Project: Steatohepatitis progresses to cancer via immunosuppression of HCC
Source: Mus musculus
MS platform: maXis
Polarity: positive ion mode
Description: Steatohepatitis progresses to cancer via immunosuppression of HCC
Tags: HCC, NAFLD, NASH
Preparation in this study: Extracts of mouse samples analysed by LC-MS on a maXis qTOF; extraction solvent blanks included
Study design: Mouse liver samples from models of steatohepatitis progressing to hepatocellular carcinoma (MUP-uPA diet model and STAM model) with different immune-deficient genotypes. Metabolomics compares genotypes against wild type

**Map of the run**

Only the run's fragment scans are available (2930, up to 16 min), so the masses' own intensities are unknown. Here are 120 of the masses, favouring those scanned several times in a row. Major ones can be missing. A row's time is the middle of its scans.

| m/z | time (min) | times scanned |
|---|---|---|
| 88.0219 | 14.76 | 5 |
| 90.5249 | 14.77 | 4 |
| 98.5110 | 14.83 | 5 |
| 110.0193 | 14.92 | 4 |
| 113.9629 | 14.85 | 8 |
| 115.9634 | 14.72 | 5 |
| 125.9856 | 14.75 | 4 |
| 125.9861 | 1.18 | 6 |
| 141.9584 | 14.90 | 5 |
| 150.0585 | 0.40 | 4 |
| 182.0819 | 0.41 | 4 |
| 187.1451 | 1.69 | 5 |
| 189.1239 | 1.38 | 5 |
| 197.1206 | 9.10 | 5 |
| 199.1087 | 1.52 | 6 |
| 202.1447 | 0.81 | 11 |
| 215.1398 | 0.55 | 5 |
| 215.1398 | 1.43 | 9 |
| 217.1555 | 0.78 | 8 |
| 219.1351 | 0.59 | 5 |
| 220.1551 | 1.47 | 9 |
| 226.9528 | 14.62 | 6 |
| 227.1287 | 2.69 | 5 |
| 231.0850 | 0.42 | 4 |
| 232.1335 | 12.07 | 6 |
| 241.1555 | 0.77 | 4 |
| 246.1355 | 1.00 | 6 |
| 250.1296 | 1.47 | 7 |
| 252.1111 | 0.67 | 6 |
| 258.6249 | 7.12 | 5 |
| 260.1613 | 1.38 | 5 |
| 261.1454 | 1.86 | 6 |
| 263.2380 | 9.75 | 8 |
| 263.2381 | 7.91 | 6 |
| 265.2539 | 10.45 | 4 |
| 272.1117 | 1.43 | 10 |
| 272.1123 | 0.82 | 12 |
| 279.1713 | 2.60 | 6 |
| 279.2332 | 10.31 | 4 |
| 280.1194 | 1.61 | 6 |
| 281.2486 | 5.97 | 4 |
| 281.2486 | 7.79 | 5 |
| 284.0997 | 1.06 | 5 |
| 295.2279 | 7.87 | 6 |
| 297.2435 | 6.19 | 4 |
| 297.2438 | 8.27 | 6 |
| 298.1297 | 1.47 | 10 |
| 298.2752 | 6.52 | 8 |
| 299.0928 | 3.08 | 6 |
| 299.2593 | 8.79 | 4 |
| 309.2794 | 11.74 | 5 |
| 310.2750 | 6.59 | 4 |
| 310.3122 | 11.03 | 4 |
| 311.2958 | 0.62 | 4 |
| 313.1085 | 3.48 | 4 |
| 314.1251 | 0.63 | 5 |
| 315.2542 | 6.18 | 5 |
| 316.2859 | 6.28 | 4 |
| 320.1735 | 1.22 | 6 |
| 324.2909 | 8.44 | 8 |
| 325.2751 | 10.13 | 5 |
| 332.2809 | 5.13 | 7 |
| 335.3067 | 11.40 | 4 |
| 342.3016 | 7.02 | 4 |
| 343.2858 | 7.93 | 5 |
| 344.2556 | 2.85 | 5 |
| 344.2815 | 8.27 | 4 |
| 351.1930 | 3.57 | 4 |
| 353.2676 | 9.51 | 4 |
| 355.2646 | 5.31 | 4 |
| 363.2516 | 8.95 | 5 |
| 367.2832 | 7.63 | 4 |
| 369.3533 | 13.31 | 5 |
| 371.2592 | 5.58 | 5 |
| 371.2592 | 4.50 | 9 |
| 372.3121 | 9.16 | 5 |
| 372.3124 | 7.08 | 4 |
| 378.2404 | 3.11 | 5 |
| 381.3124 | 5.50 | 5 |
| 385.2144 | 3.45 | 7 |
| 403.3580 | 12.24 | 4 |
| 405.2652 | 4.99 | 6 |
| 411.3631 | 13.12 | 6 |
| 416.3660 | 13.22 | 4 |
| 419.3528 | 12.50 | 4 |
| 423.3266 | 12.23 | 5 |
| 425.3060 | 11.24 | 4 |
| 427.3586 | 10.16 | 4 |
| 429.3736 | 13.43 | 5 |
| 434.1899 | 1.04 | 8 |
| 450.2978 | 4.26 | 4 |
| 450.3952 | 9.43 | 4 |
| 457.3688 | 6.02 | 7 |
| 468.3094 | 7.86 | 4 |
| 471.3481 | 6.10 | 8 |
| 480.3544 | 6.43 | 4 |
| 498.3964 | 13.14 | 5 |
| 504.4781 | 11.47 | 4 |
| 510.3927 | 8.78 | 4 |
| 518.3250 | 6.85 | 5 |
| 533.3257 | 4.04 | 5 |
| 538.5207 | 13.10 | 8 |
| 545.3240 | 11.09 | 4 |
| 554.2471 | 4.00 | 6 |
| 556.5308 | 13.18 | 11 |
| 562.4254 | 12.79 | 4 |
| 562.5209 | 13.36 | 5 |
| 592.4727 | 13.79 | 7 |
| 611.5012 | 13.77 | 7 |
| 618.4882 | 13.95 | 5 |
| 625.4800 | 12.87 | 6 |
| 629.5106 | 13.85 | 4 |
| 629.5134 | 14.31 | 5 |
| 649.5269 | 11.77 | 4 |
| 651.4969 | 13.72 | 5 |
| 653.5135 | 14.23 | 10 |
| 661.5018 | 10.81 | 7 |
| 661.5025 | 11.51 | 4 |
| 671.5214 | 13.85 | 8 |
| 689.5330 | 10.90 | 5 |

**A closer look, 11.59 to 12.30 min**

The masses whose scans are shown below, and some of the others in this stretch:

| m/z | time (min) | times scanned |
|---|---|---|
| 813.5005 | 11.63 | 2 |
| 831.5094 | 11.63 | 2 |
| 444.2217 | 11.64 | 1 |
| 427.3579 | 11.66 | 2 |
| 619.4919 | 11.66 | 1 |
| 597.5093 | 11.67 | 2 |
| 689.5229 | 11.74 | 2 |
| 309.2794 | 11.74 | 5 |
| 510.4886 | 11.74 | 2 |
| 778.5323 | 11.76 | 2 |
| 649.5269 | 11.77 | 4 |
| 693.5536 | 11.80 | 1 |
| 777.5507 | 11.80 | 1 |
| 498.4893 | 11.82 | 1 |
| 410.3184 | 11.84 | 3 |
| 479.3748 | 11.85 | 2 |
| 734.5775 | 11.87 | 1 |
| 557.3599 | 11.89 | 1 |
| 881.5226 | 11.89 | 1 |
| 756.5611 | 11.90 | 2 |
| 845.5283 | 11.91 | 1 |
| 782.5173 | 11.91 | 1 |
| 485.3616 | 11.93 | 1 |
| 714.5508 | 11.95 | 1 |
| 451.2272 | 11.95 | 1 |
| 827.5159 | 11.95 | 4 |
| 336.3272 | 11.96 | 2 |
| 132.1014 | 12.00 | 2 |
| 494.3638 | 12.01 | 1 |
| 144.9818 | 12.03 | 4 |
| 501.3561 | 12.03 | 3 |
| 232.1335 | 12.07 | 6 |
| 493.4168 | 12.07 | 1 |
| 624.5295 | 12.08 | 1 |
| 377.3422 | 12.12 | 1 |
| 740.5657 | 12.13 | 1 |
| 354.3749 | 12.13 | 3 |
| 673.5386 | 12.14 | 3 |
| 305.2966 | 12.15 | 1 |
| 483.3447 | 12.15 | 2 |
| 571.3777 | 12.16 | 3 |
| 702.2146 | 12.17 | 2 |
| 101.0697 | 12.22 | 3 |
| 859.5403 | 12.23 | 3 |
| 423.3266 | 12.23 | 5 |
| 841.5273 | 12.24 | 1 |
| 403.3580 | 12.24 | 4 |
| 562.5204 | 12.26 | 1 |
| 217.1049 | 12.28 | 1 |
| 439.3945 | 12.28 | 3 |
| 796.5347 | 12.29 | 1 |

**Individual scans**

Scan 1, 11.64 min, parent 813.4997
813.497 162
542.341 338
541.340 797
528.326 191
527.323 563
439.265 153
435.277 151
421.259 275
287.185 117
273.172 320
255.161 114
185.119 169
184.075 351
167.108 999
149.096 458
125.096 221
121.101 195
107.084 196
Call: By mass alone: 167.108 C10H15O2+, 121.101 C9H13+. No formula scored well. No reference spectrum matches.

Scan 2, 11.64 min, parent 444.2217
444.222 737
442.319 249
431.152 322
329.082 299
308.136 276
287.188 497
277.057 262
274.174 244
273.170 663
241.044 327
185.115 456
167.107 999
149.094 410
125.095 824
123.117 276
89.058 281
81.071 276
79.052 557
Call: By mass alone: 167.107 C10H15O2+, 123.117 C9H15+, 81.071 C6H9+. No formula scored well. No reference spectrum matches.

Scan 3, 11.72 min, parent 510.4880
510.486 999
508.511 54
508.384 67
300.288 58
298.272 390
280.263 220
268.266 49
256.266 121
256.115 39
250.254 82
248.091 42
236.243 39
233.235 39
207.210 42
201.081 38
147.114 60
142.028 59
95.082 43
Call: Ion formula C32H64NO3+; adduct and structure open. This scan alone may not settle the call.

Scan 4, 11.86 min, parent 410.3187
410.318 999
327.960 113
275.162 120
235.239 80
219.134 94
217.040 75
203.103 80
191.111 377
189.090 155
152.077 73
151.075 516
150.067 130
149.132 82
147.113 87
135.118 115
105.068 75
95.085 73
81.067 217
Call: By mass alone: 149.132 C11H17+, 135.118 C10H15+, 95.085 C7H11+. No formula scored well. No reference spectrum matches.

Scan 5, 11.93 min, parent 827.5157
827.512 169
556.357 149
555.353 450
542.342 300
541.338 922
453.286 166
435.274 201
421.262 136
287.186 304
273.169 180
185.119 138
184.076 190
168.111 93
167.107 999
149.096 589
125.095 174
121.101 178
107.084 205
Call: By mass alone: 149.096 C10H13O+, 121.101 C9H13+. No formula scored well. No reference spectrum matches.

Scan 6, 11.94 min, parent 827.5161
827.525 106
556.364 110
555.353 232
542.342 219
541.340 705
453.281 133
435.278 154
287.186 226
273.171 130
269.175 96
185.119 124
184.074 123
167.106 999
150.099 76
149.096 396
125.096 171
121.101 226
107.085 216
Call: By mass alone: 121.101 C9H13+, 107.085 C8H11+. No formula scored well. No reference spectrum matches.

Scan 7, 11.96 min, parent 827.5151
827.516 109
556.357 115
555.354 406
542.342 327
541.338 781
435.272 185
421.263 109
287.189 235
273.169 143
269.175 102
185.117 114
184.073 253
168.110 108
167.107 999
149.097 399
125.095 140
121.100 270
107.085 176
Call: By mass alone: 149.097 C10H13O+, 107.085 C8H11+. No formula scored well. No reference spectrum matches.

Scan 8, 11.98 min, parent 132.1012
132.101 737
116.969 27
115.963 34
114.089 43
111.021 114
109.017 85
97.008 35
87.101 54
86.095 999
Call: Precursor loses CH2O2 to 86.095. By mass alone: 86.095 C5H12N+. Commonly read as 86.095 (leucine or isoleucine immonium), though other structures fit. No formula scored well. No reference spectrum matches.

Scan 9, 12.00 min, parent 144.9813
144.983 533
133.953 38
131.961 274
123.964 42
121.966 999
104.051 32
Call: Likely inorganic or metal-containing ion. Estimated probability 0.80.

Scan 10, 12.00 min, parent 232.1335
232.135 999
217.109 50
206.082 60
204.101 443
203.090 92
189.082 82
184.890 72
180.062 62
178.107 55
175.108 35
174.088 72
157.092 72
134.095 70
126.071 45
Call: Precursor loses C2H4 to 204.101. Ranked ion formulas (unconfirmed): C14H18NO2+ 0.16. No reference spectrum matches.

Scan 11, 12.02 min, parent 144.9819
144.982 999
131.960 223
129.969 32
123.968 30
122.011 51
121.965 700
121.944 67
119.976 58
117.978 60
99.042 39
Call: Likely inorganic or metal-containing ion. Estimated probability 0.80.

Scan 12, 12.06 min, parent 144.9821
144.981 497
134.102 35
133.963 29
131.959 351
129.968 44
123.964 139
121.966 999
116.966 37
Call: Likely inorganic or metal-containing ion. Estimated probability 0.80.

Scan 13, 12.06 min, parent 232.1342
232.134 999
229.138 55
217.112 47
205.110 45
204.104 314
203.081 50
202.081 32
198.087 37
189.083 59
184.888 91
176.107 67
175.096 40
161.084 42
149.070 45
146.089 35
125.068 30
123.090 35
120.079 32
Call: Tentative composition C14H18NO2+.

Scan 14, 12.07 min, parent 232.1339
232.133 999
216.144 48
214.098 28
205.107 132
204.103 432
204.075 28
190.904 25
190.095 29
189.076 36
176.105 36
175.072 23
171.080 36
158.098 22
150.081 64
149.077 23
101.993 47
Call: Tentative composition C14H18NO2+. This scan alone may not settle the call.

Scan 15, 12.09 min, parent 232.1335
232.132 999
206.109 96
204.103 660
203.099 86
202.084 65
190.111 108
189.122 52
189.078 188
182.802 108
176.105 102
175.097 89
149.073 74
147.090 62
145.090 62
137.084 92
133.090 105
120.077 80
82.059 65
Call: Tentative composition C14H18NO2+. This scan alone may not settle the call.

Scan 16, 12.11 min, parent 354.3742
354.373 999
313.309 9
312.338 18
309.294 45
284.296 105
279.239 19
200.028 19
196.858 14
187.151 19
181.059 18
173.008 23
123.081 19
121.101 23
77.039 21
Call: Ion formula C23H48NO+; adduct and structure open. This scan alone may not settle the call.

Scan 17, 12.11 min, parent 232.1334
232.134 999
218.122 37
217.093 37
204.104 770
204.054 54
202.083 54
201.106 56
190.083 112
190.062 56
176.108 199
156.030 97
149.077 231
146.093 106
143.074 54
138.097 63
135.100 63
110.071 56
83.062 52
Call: Tentative composition C14H18NO2+. This scan alone may not settle the call.

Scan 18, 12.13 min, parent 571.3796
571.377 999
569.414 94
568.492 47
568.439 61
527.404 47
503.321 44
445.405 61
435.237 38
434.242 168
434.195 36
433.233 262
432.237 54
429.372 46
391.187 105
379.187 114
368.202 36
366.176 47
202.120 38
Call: Tentative composition C38H51O4+. This scan alone may not settle the call.

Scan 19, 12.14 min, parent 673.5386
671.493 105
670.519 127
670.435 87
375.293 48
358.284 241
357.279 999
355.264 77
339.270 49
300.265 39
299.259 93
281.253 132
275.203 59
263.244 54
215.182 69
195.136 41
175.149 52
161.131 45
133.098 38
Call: Tentative composition C42H73O6+. This scan alone may not settle the call. Estimated probability 0.75.
Fragment ions:
- 175.149: C13H19+
- 299.259: C18H35O3+
- 339.270: C24H35O+
- 355.264: C24H35O2+
- 357.279: C24H37O2+

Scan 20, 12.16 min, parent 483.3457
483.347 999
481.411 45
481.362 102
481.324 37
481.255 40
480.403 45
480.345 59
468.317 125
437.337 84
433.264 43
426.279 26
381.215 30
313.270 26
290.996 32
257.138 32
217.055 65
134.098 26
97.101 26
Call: Tentative composition C31H47O4+. This scan alone may not settle the call.

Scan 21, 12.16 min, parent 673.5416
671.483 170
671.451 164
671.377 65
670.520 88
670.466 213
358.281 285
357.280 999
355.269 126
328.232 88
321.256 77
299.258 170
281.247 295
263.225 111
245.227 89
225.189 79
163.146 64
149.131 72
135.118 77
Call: [M+H]+ of C42H72O6; probably CCCCCCCCC=CCCCCCCCC(=O)OC1CCC2(C)C(C1)CC(O)C1C2CC(O)C2(C)C(C(C)CCC(=O)O)CCC12 or a near isomer. Estimated probability 0.75. Likely class: Steroids and steroid derivatives.
Fragment ions:
- 135.118: C10H15+
- 245.227: C18H29+
- 281.247: C18H33O2+
- 299.258: C18H35O3+
- 321.256: C24H33+
- 357.280: C24H37O2+

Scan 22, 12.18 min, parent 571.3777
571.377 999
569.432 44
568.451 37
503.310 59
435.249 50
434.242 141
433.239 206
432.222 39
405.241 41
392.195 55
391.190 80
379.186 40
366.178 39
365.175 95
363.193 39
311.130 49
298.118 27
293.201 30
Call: Tentative composition C36H52NaO4+. Estimated probability 0.57.
Fragment ions:
- 298.118: C16H19NaO4+•
- 365.175: C23H25O4+
- 379.186: C22H28NaO4+
- 392.195: C23H29NaO4+•
- 434.242: C26H35NaO4+•
- 503.310: C31H44NaO4+ loss of C5H8
- 571.377: C36H52NaO4+ (precursor)

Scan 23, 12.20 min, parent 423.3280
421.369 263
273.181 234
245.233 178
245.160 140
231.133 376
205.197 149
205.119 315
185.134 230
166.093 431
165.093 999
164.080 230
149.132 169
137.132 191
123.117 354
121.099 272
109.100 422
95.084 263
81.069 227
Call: Tentative composition C29H43O2+. Some main peaks are unassigned, so the spectrum may be mixed.

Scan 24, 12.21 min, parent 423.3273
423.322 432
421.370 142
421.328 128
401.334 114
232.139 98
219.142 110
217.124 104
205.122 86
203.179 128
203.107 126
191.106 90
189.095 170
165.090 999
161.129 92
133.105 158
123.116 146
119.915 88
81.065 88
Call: Tentative composition C29H43O2+. Estimated probability 0.83. Likely class: Prenol lipids.
Fragment ions:
- 123.116: C9H15+
- 165.090: C10H13O2+
- 191.106: C12H15O2+
- 203.107: C13H15O2+
- 203.179: C15H23+
- 205.122: C13H17O2+
- 423.322: C29H43O2+ (precursor)
Possible structures (probability):
- CC(C)=CCCC(C)=CC=CC(C)=CCCC1(C)CCc2c(C)c(O)c(C)c(C)c2O1 as [M+H]+, p=0.21
- Vatiquinone, CC(C)=CCCC(C)=CCCC(C)=CCCC(C)(O)CCC1=C(C)C(=O)C(C)=C(C)C1=O as [M+H-H2O]+, p=0.15
- C=c1c(C)c(O)c(=CC=C(C)CCC=C(C)CCC=C(C)CCC=C(C)C)c(C)c1O as [M+H]+, p=0.04
- something else, p=0.60

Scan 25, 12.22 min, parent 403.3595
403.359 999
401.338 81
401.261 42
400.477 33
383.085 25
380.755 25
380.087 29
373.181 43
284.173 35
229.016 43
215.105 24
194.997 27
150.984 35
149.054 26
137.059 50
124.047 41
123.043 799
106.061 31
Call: Tentative composition C27H47O2+. Estimated probability 0.61.
Fragment ions:
- 123.043: C7H7O2+
- 137.059: C8H9O2+
- 403.359: C27H47O2+ (precursor)

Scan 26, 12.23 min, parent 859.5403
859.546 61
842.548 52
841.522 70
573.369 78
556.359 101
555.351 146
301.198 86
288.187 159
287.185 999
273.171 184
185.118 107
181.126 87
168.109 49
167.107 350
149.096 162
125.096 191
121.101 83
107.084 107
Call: Tentative composition C45H79O15+. Estimated probability 0.51.
Fragment ions:
- 121.101: C9H13+
- 125.096: C8H13O+
- 149.096: C10H13O+
- 167.107: C10H15O2+
- 185.118: C10H17O3+
- 273.171: C14H25O5+
- 287.185: C15H27O5+
- 555.351: C30H51O9+
- 556.359: C30H52O9+•
- 859.546: C45H79O15+ (precursor)

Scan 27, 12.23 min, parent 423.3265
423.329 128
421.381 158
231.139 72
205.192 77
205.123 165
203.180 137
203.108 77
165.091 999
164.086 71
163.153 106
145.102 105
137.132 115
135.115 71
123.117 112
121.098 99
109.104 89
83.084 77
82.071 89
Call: Tentative composition C29H43O2+. Estimated probability 0.86. Likely class: Prenol lipids.
Fragment ions:
- 123.117: C9H15+
- 137.132: C10H17+
- 165.091: C10H13O2+
- 203.180: C15H23+
- 205.123: C13H17O2+
- 423.329: C29H43O2+ (precursor)

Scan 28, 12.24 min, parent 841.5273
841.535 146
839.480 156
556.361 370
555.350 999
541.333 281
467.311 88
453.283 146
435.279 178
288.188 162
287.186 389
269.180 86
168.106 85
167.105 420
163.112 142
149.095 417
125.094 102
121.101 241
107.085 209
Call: By mass alone: 163.112 C11H15O+, 121.101 C9H13+, 107.085 C8H11+. No formula scored well. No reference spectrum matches.

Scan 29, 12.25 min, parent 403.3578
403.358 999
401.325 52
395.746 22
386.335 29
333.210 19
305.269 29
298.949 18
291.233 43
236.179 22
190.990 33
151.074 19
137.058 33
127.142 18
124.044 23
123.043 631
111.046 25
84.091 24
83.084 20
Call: Tentative composition C27H47O2+. This scan alone may not settle the call.

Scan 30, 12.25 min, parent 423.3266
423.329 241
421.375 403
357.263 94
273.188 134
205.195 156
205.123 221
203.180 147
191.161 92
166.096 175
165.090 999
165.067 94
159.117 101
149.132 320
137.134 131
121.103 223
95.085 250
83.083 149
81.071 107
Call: Ion formula C29H43O2+; adduct and structure open. Estimated probability 0.91. Likely class: Prenol lipids.
Fragment ions:
- 81.071: C6H9+
- 95.085: C7H11+
- 149.132: C11H17+
- 159.117: C12H15+
- 165.090: C10H13O2+
- 203.180: C15H23+
- 205.195: C15H25+
- 423.329: C29H43O2+ (precursor)
Possible structures (probability):
- CC(C)=CCCC(C)=CC=CC(C)=CCCC1(C)CCc2c(C)c(O)c(C)c(C)c2O1 as [M+H]+, p=0.20
- Vatiquinone, CC(C)=CCCC(C)=CCCC(C)=CCCC(C)(O)CCC1=C(C)C(=O)C(C)=C(C)C1=O as [M+H-H2O]+, p=0.15
- something else, p=0.65

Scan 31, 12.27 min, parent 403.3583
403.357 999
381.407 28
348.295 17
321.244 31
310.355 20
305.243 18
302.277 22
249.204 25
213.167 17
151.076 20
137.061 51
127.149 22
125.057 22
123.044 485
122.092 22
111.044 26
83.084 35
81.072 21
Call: Likely formula C27H46O2 ([M+H]+, ion C27H47O2+). Estimated probability 0.82.
Fragment ions:
- 111.044: C6H7O2+
- 123.044: C7H7O2+
- 127.149: C9H19+
- 151.076: C9H11O2+
- 403.357: C27H47O2+ (precursor)

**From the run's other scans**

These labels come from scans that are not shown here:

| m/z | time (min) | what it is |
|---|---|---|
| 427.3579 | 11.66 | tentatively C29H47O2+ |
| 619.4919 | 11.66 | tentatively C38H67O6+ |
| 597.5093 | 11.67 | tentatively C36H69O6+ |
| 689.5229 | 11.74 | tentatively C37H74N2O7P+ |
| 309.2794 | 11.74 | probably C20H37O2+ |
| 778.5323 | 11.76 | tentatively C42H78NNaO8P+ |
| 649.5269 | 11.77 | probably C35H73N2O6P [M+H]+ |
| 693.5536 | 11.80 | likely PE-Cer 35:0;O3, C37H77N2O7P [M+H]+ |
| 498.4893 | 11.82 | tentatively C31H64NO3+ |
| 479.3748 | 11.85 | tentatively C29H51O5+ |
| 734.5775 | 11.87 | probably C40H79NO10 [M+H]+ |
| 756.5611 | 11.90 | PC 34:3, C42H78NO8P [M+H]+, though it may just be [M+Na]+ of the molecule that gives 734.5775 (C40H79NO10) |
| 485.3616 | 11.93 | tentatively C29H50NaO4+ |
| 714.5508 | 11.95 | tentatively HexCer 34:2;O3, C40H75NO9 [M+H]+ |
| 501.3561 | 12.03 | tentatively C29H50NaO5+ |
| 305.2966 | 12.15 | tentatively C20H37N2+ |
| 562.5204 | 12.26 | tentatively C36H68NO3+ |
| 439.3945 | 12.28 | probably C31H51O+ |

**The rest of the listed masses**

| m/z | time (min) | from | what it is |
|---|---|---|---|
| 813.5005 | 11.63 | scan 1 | unknown |
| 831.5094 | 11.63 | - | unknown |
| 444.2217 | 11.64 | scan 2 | unknown |
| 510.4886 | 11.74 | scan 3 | probably C32H64NO3+ |
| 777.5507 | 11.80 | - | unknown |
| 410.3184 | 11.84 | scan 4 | unknown |
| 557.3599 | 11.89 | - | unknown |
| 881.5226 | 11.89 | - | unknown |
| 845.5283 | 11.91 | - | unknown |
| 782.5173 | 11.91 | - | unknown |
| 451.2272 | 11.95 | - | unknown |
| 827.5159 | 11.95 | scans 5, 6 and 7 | unknown |
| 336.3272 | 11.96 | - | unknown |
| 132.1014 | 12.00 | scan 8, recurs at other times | unknown (perhaps background, or a peak's tail) |
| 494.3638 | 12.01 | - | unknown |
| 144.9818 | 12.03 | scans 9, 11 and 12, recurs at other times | probably an inorganic or metal-containing ion (perhaps background, or a peak's tail) |
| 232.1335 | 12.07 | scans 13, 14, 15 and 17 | tentatively C14H18NO2+ |
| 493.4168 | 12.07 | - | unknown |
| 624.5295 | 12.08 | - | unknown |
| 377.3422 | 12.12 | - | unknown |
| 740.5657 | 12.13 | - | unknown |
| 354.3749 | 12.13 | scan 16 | probably C23H48NO+ |
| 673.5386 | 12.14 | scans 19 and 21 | likely CCCCCCCCC=CCCCCCCCC(=O)OC1CCC2(C)C(C1)CC(O)C1C2CC(O)C2(C)C(C(C)CCC(=O)O)CCC12 or an isomer, C42H72O6 [M+H]+ |
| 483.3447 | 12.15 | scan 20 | tentatively C31H47O4+ |
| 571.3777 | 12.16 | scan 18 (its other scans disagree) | tentatively C38H51O4+ |
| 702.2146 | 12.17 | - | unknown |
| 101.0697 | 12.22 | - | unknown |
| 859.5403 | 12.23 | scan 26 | tentatively C45H79O15+ |
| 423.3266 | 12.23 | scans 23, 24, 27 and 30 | tentatively C29H43O2+ (the spectrum may be mixed) |
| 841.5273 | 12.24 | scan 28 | unknown |
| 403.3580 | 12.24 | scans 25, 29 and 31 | probably C27H46O2 [M+H]+ |
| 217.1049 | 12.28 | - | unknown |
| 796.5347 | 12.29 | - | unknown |